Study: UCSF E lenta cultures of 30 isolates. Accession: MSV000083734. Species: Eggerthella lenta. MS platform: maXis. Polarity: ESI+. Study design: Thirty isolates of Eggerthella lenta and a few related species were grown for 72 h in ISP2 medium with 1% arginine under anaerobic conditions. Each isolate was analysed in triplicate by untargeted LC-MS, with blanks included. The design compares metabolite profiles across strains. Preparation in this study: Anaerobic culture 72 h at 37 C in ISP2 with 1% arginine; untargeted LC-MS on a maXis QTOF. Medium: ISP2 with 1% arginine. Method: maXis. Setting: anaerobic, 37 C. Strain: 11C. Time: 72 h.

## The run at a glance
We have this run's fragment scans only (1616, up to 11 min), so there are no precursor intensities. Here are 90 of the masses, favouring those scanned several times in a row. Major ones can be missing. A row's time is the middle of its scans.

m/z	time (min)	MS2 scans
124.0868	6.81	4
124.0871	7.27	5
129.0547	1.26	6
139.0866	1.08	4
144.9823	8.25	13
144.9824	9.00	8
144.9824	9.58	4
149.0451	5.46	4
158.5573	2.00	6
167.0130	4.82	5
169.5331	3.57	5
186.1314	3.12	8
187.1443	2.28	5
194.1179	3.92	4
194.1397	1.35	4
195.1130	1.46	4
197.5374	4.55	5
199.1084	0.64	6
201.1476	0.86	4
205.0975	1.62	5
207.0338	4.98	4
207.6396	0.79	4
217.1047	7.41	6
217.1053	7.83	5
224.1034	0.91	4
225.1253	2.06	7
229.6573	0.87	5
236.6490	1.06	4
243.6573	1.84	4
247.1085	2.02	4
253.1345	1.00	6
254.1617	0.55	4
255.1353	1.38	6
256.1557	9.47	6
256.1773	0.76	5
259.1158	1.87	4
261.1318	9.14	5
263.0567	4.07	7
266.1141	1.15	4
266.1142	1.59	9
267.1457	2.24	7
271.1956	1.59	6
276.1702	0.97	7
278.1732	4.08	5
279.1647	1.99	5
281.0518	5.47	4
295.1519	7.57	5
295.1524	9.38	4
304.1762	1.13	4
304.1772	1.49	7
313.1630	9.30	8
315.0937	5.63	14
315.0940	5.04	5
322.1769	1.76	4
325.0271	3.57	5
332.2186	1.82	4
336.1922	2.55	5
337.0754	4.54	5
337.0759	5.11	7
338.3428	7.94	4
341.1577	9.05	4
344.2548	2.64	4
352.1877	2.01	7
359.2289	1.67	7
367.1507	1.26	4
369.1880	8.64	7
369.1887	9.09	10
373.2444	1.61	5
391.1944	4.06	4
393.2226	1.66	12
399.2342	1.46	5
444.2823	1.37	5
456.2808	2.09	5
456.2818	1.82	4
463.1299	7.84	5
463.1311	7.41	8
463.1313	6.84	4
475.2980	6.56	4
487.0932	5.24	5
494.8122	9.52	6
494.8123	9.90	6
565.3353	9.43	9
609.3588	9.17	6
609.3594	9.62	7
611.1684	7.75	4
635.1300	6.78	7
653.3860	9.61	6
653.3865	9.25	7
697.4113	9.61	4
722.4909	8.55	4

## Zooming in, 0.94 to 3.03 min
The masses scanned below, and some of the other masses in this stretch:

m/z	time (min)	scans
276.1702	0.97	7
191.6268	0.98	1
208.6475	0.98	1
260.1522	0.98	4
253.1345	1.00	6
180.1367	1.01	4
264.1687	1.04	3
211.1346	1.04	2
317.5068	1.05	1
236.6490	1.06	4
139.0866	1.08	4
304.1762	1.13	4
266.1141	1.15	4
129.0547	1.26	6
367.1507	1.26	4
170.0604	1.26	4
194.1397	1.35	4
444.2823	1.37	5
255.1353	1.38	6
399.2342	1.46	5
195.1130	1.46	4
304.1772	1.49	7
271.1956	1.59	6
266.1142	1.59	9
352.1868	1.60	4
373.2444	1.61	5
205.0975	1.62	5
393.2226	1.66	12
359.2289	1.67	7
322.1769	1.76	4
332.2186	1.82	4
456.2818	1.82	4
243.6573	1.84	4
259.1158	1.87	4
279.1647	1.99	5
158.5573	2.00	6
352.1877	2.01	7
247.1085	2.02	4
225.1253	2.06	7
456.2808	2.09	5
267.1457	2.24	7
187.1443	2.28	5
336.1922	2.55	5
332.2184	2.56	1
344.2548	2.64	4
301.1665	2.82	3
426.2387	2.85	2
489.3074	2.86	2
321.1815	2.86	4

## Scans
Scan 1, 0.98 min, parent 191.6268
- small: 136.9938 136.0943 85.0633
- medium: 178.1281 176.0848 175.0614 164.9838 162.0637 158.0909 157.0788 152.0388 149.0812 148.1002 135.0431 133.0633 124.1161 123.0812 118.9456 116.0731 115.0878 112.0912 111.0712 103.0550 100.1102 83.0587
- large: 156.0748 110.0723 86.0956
No formula scored well. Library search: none.

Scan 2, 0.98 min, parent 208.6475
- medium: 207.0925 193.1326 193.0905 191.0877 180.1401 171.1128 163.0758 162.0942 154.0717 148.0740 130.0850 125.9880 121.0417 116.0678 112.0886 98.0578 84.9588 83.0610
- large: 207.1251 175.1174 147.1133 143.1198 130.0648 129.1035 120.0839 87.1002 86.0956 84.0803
No formula scored well. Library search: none.

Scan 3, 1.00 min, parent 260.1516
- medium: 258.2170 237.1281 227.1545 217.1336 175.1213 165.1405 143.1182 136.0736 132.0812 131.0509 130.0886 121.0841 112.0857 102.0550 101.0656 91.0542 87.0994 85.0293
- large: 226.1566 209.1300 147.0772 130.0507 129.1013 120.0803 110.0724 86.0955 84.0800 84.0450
Best ion formula, uncertain: C12H22NO5+. This spectrum alone may not be enough to confirm it.

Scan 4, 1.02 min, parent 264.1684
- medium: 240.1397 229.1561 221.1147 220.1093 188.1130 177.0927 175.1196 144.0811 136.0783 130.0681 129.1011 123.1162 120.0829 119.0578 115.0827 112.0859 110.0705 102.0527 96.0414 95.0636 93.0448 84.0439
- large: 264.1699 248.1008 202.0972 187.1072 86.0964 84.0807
C12H23N3NaO2+; most likely C12H23N3O2 as [M+Na]+. No structure assigned. This ion alone may not settle the call. (p = 0.81).
Peak formulas, by exact mass: 264.1699 C12H23N3NaO2+ (precursor); 144.0811 C10H10N+; 123.1162 C9H15+ (C3H8N3NaO2 lost); 119.0578 C5H8N2Na+ (C7H15NO2 lost); 96.0414 C3H7NNaO+ (C9H16N2O lost); 93.0448 C5H5N2+; 86.0964 C5H12N+ (C7H11N2NaO2 lost); 84.0807 C5H10N+ (C7H13N2NaO2 lost); 84.0439 C4H6NO+ (C8H17N2NaO lost)

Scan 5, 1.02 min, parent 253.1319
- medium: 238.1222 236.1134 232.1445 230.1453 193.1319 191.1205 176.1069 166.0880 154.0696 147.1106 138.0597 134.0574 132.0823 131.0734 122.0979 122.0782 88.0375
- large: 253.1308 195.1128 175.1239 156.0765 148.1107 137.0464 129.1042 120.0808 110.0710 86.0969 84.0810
Best ion formula, uncertain: C11H17N4O3+. This scan alone may not settle the call. (p = 0.78).
Peak formulas, by exact mass: 253.1308 C11H17N4O3+ (precursor); 195.1128 C10H15N2O2+ (CH2N2O lost); 156.0765 C6H10N3O2+ (C5H7NO lost); 137.0464 C5H5N4O+ (C6H12O2 lost); 131.0734 C9H9N+•; 120.0808 C8H10N+ (C3H7N3O3 lost); 110.0710 C5H8N3+ (C6H9NO3 lost); 86.0969 C5H12N+ (C6H5N3O3 lost); 84.0810 C5H10N+ (C6H7N3O3 lost)

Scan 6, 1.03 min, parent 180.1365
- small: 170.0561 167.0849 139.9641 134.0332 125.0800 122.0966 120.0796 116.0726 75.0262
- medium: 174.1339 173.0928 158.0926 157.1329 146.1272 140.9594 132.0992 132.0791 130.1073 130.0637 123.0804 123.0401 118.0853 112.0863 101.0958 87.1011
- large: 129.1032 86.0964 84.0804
By mass alone: 86.0964 C5H12N+, 84.0804 C5H10N+. Possible markers: 86.0964 (leucine or isoleucine immonium), 84.0804 (lysine or pipecolate immonium). No formula scored well. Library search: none.

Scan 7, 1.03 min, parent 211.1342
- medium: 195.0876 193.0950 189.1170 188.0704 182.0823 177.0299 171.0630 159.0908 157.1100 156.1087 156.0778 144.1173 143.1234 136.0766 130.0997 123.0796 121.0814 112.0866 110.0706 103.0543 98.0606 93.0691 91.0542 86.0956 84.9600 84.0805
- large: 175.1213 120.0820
By mass alone: 136.0766 C8H10NO+, 91.0542 C7H7+. No formula scored well. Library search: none.

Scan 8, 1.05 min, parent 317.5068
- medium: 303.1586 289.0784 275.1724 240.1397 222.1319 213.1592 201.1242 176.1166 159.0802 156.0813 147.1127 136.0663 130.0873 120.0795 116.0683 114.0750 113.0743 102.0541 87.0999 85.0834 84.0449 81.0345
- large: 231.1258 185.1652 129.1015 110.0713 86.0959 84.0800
By mass alone: 102.0541 C4H8NO2+, 86.0959 C5H12N+, 84.0800 C5H10N+, 84.0449 C4H6NO+, 81.0345 C5H5O+. Possible markers: 86.0959 (leucine or isoleucine immonium), 84.0800 (lysine or pipecolate immonium), 84.0449 (glutamate or glutamine fragment). No formula scored well. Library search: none.

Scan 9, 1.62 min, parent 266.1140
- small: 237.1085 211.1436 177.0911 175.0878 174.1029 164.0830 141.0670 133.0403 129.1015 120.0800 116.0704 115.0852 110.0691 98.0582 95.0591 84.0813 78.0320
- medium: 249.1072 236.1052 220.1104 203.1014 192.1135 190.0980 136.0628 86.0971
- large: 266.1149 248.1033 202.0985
C12H16N3O4+; most likely C12H15N3O4 as [M+H]+. No structure assigned. (p = 0.88).
Peak formulas, by exact mass: 266.1149 C12H16N3O4+ (precursor); 248.1033 C12H14N3O3+ (H2O lost); 202.0985 C11H12N3O+ (CH2O2 + H2O lost); 192.1135 C10H14N3O+ (C2H2O3 lost); 190.0980 C10H12N3O+ (C2H4O3 lost); 177.0911 C11H13O2+ (CH3N3O2 lost); 136.0628 C7H8N2O+•; 133.0403 C7H5N2O+ (C5H11NO3 lost); 86.0971 C5H12N+ (C7H4N2O4 lost); 84.0813 C5H10N+ (C7H6N2O4 lost)

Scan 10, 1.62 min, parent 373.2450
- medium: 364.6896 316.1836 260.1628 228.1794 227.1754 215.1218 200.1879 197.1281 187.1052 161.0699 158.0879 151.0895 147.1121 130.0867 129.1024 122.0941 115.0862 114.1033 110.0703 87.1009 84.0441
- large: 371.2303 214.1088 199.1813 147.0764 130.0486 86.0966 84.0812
Best ion formula, uncertain: C17H33N4O5+. This scan alone may not settle the call. (p = 0.79).
Peak formulas, by exact mass: 227.1754 C12H23N2O2+ (C5H10N2O3 lost); 214.1088 C10H16NO4+ (C7H17N3O lost); 199.1813 C11H23N2O+ (C6H10N2O4 lost); 197.1281 C10H17N2O2+ (C7H16N2O3 lost); 147.1121 C6H15N2O2+; 147.0764 C5H11N2O3+; 130.0867 C6H12NO2+; 129.1024 C6H13N2O+; 115.0862 C5H11N2O+; 114.1033 C5H12N3+; 86.0966 C5H12N+; 84.0812 C5H10N+; 84.0441 C4H6NO+
Ranked candidates for C17H32N4O5 [M+H]+: Ile-Ile-Gln, CCC(C)C(N)C(=O)NC(C(=O)NC(CCC(N)=O)C(=O)O)C(C)CC, p=0.21; Leu-Ile-Gln, CCC(C)C(NC(=O)C(N)CC(C)C)C(=O)NC(CCC(N)=O)C(=O)O, p=0.08; Leu-Leu-Gln, CC(C)CC(N)C(=O)NC(CC(C)C)C(=O)NC(CCC(N)=O)C(=O)O, p=0.05; Ile-Leu-Gln, CCC(C)C(N)C(=O)NC(CC(C)C)C(=O)NC(CCC(N)=O)C(=O)O, p=0.05; other, p=0.61

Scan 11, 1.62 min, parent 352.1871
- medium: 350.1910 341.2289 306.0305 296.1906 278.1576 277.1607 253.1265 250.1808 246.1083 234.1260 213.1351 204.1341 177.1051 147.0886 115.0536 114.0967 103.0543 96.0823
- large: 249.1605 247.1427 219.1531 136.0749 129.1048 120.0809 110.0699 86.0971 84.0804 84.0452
Best ion formula, uncertain: C17H26N3O5+. (p = 0.81).
Peak formulas, by exact mass: 250.1808 C15H24NO2+ (C2H2N2O3 lost); 249.1605 C14H21N2O2+ (C3H5NO3 lost); 246.1083 C9H16N3O5+ (C8H10 lost); 234.1260 C14H18O3+•; 204.1341 C8H18N3O3+ (C9H8O2 lost); 136.0749 C8H10NO+; 120.0809 C8H10N+; 115.0536 C9H7+; 103.0543 C8H7+; 86.0971 C5H12N+; 84.0804 C5H10N+; 84.0452 C4H6NO+
Ranked candidates for C17H25N3O5 [M+H]+: Leu-Tyr-Gly, CC(C)CC(N)C(=O)NC(Cc1ccc(O)cc1)C(=O)NCC(=O)O, p=0.18; Tyr-Leu-Gly, CC(C)CC(NC(=O)C(N)Cc1ccc(O)cc1)C(=O)NCC(=O)O, p=0.14; Tyr-Ile-Gly, CCC(C)C(NC(=O)C(N)Cc1ccc(O)cc1)C(=O)NCC(=O)O, p=0.13; Ile-Tyr-Gly, CCC(C)C(N)C(=O)NC(Cc1ccc(O)cc1)C(=O)NCC(=O)O, p=0.04; other, p=0.51

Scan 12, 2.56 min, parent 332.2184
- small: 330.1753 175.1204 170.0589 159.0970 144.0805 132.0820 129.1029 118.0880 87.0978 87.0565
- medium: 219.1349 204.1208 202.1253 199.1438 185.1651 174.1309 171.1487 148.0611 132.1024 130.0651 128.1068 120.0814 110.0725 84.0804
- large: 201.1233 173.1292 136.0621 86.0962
C15H30N3O5+; most likely C15H29N3O5 as [M+H]+. No structure assigned. (p = 0.99).
Peak formulas, by exact mass: 219.1349 C9H19N2O4+ (C6H11NO lost); 201.1233 C9H17N2O3+ (C6H13NO2 lost); 199.1438 C10H19N2O2+ (C5H11NO3 lost); 185.1651 C10H21N2O+ (C5H9NO4 lost); 173.1292 C8H17N2O2+ (C7H13NO3 lost); 171.1487 C9H19N2O+ (C6H11NO4 lost); 148.0611 C5H10NO4+ (C10H20N2O lost); 144.0805 C10H10N+; 132.1024 C6H14NO2+; 130.0651 C9H8N+; 128.1068 C7H14NO+; 120.0814 C8H10N+; 87.0565 C3H7N2O+; 86.0962 C5H12N+; 84.0804 C5H10N+

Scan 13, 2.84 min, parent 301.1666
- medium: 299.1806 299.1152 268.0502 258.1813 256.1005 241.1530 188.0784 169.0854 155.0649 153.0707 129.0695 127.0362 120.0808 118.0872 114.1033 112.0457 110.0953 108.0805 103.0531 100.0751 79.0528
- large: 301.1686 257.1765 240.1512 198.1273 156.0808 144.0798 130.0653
Precursor loses CO2 to 257.1765. By mass alone: 156.0808 C11H10N+, 130.0653 C9H8N+, 129.0695 C10H9+, 120.0808 C8H10N+, 118.0872 C5H12NO2+, 108.0805 C7H10N+. Possible markers: 130.0653 (indole methylene), 120.0808 (phenylalanine immonium). Candidate ion formulas, none certain: C16H21N4O2+, score 0.25. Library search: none.

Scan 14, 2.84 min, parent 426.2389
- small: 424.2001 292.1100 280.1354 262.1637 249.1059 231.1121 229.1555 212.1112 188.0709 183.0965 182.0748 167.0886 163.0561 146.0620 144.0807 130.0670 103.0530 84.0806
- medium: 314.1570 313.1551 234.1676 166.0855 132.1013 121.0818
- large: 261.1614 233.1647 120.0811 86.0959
Tentatively Leu-Phe-Phe, CC(C)CC(N)C(=O)NC(Cc1ccccc1)C(=O)NC(Cc1ccccc1)C(=O)O or a related isomer (C24H31N3O4, [M+H]+). (p = 0.52).
Peak formulas, by exact mass: 313.1551 C18H21N2O3+ (C6H11NO lost); 261.1614 C15H21N2O2+ (C9H11NO2 lost); 233.1647 C14H21N2O+ (C10H11NO3 lost); 132.1013 C6H14NO2+; 120.0811 C8H10N+; 86.0959 C5H12N+
Ranked candidates for C24H31N3O4 [M+H]+: Leu-Phe-Phe, CC(C)CC(N)C(=O)NC(Cc1ccccc1)C(=O)NC(Cc1ccccc1)C(=O)O, p=0.16; Phe-Leu-Phe, CC(C)CC(NC(=O)C(N)Cc1ccccc1)C(=O)NC(Cc1ccccc1)C(=O)O, p=0.06; Ile-Phe-Phe, CCC(C)C(N)C(=O)NC(Cc1ccccc1)C(=O)NC(Cc1ccccc1)C(=O)O, p=0.03; other, p=0.75

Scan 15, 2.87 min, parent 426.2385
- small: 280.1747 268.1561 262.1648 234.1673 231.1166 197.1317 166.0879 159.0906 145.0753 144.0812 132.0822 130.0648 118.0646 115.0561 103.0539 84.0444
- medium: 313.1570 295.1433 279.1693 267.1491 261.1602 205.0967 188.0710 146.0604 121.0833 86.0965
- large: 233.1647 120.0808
C24H32N3O4+; most likely C24H31N3O4 as [M+H]+. No structure assigned. (p = 0.97).
Peak formulas, by exact mass: 313.1570 C18H21N2O3+ (C6H11NO lost); 295.1433 C18H19N2O2+ (C6H13NO2 lost); 279.1693 C15H23N2O3+ (C9H9NO lost); 267.1491 C17H19N2O+ (C7H13NO3 lost); 261.1602 C15H21N2O2+ (C9H11NO2 lost); 233.1647 C14H21N2O+ (C10H11NO3 lost); 205.0967 C11H13N2O2+; 188.0710 C11H10NO2+; 146.0604 C9H8NO+; 144.0812 C10H10N+; 120.0808 C8H10N+; 103.0539 C8H7+; 86.0965 C5H12N+
Ranked candidates for C24H31N3O4 [M+H]+: Phe-Leu-Phe, CC(C)CC(NC(=O)C(N)Cc1ccccc1)C(=O)NC(Cc1ccccc1)C(=O)O, p=0.25; Leu-Phe-Phe, CC(C)CC(N)C(=O)NC(Cc1ccccc1)C(=O)NC(Cc1ccccc1)C(=O)O, p=0.14; Phe-Phe-Leu, CC(C)CC(NC(=O)C(Cc1ccccc1)NC(=O)C(N)Cc1ccccc1)C(=O)O, p=0.04; Phe-Ile-Phe, CCC(C)C(NC(=O)C(N)Cc1ccccc1)C(=O)NC(Cc1ccccc1)C(=O)O, p=0.03; other, p=0.54

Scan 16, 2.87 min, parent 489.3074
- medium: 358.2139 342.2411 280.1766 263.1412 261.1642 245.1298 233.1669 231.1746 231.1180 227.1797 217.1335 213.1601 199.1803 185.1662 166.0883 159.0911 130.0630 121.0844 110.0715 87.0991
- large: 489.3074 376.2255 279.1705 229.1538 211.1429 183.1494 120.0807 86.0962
C26H41N4O5+; most likely C26H40N4O5 as [M+H]+. No structure assigned. (p = 0.89).
Peak formulas, by exact mass: 489.3074 C26H41N4O5+ (precursor); 358.2139 C20H28N3O3+ (C6H13NO2 lost); 279.1705 C15H23N2O3+; 263.1412 C14H19N2O3+; 261.1642 C20H21+; 245.1298 C14H17N2O2+; 231.1746 C16H23O+; 231.1180 C18H15+; 229.1538 C11H21N2O3+; 227.1797 C17H23+; 217.1335 C13H17N2O+; 213.1601 C11H21N2O2+; 199.1803 C11H23N2O+; 185.1662 C10H21N2O+; 183.1494 C10H19N2O+; 159.0911 C10H11N2+; 120.0807 C8H10N+; 110.0715 C5H8N3+; 86.0962 C5H12N+

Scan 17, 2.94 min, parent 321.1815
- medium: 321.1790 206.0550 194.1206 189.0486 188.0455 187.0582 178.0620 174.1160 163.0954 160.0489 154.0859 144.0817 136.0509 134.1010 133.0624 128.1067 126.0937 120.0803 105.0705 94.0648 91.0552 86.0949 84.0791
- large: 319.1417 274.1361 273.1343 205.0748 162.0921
C17H25N2O4+; most likely C17H24N2O4 as [M+H]+. No structure assigned. (p = 0.71).
Peak formulas, by exact mass: 321.1790 C17H25N2O4+ (precursor); 205.0748 C11H11NO3+•; 178.0620 C10H10O3+•; 174.1160 C11H14N2+•; 162.0921 C10H12NO+ (C7H13NO3 lost); 154.0859 C8H12NO2+ (C9H13NO2 lost); 144.0817 C10H10N+ (C7H15NO4 lost); 128.1067 C7H14NO+ (C10H11NO3 lost); 120.0803 C8H10N+; 105.0705 C8H9+; 94.0648 C6H8N+; 91.0552 C7H7+

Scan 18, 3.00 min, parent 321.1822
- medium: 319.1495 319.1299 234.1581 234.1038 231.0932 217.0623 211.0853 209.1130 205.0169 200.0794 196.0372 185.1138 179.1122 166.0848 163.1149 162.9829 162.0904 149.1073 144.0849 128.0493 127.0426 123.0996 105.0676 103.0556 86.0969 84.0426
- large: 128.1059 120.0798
Best ion formula, uncertain: C17H25N2O4+.

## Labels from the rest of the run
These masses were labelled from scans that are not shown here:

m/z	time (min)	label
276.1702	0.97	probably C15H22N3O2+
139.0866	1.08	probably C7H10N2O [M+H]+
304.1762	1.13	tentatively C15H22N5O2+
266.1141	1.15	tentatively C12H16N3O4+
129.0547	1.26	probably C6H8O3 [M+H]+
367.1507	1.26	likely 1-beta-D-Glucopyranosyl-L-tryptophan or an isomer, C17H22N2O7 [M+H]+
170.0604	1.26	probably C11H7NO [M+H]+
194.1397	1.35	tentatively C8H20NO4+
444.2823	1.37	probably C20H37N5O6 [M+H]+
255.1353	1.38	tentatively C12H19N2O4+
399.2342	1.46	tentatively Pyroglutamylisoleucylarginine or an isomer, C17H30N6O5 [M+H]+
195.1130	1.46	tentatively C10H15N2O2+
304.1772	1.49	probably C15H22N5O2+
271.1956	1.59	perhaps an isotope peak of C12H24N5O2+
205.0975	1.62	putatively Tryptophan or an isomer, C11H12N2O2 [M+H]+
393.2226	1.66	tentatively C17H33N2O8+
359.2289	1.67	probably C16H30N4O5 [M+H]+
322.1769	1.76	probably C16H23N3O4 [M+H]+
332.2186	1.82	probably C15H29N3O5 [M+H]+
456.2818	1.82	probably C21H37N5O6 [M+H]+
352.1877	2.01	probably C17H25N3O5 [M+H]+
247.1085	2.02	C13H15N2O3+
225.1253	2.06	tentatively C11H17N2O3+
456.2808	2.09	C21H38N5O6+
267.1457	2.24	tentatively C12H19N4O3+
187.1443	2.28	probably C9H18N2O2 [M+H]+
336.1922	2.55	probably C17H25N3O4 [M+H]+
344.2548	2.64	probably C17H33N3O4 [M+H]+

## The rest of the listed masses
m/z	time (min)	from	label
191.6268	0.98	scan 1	unknown
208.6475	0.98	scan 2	unknown
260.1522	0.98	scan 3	tentatively C12H22NO5+
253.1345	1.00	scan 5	tentatively C11H17N4O3+
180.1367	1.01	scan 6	unknown
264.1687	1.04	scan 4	probably C12H23N3O2 [M+Na]+
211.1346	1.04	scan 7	unknown
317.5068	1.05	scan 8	unknown
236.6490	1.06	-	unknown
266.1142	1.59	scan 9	probably C12H15N3O4 [M+H]+
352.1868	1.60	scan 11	tentatively C17H26N3O5+
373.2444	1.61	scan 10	tentatively C17H33N4O5+
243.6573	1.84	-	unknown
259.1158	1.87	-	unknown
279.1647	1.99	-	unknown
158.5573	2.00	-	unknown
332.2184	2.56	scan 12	probably C15H29N3O5 [M+H]+
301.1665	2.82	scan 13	unknown
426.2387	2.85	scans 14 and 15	tentatively Leu-Phe-Phe or an isomer, C24H31N3O4 [M+H]+
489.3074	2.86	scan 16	probably C26H40N4O5 [M+H]+
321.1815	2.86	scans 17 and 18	probably C17H24N2O4 [M+H]+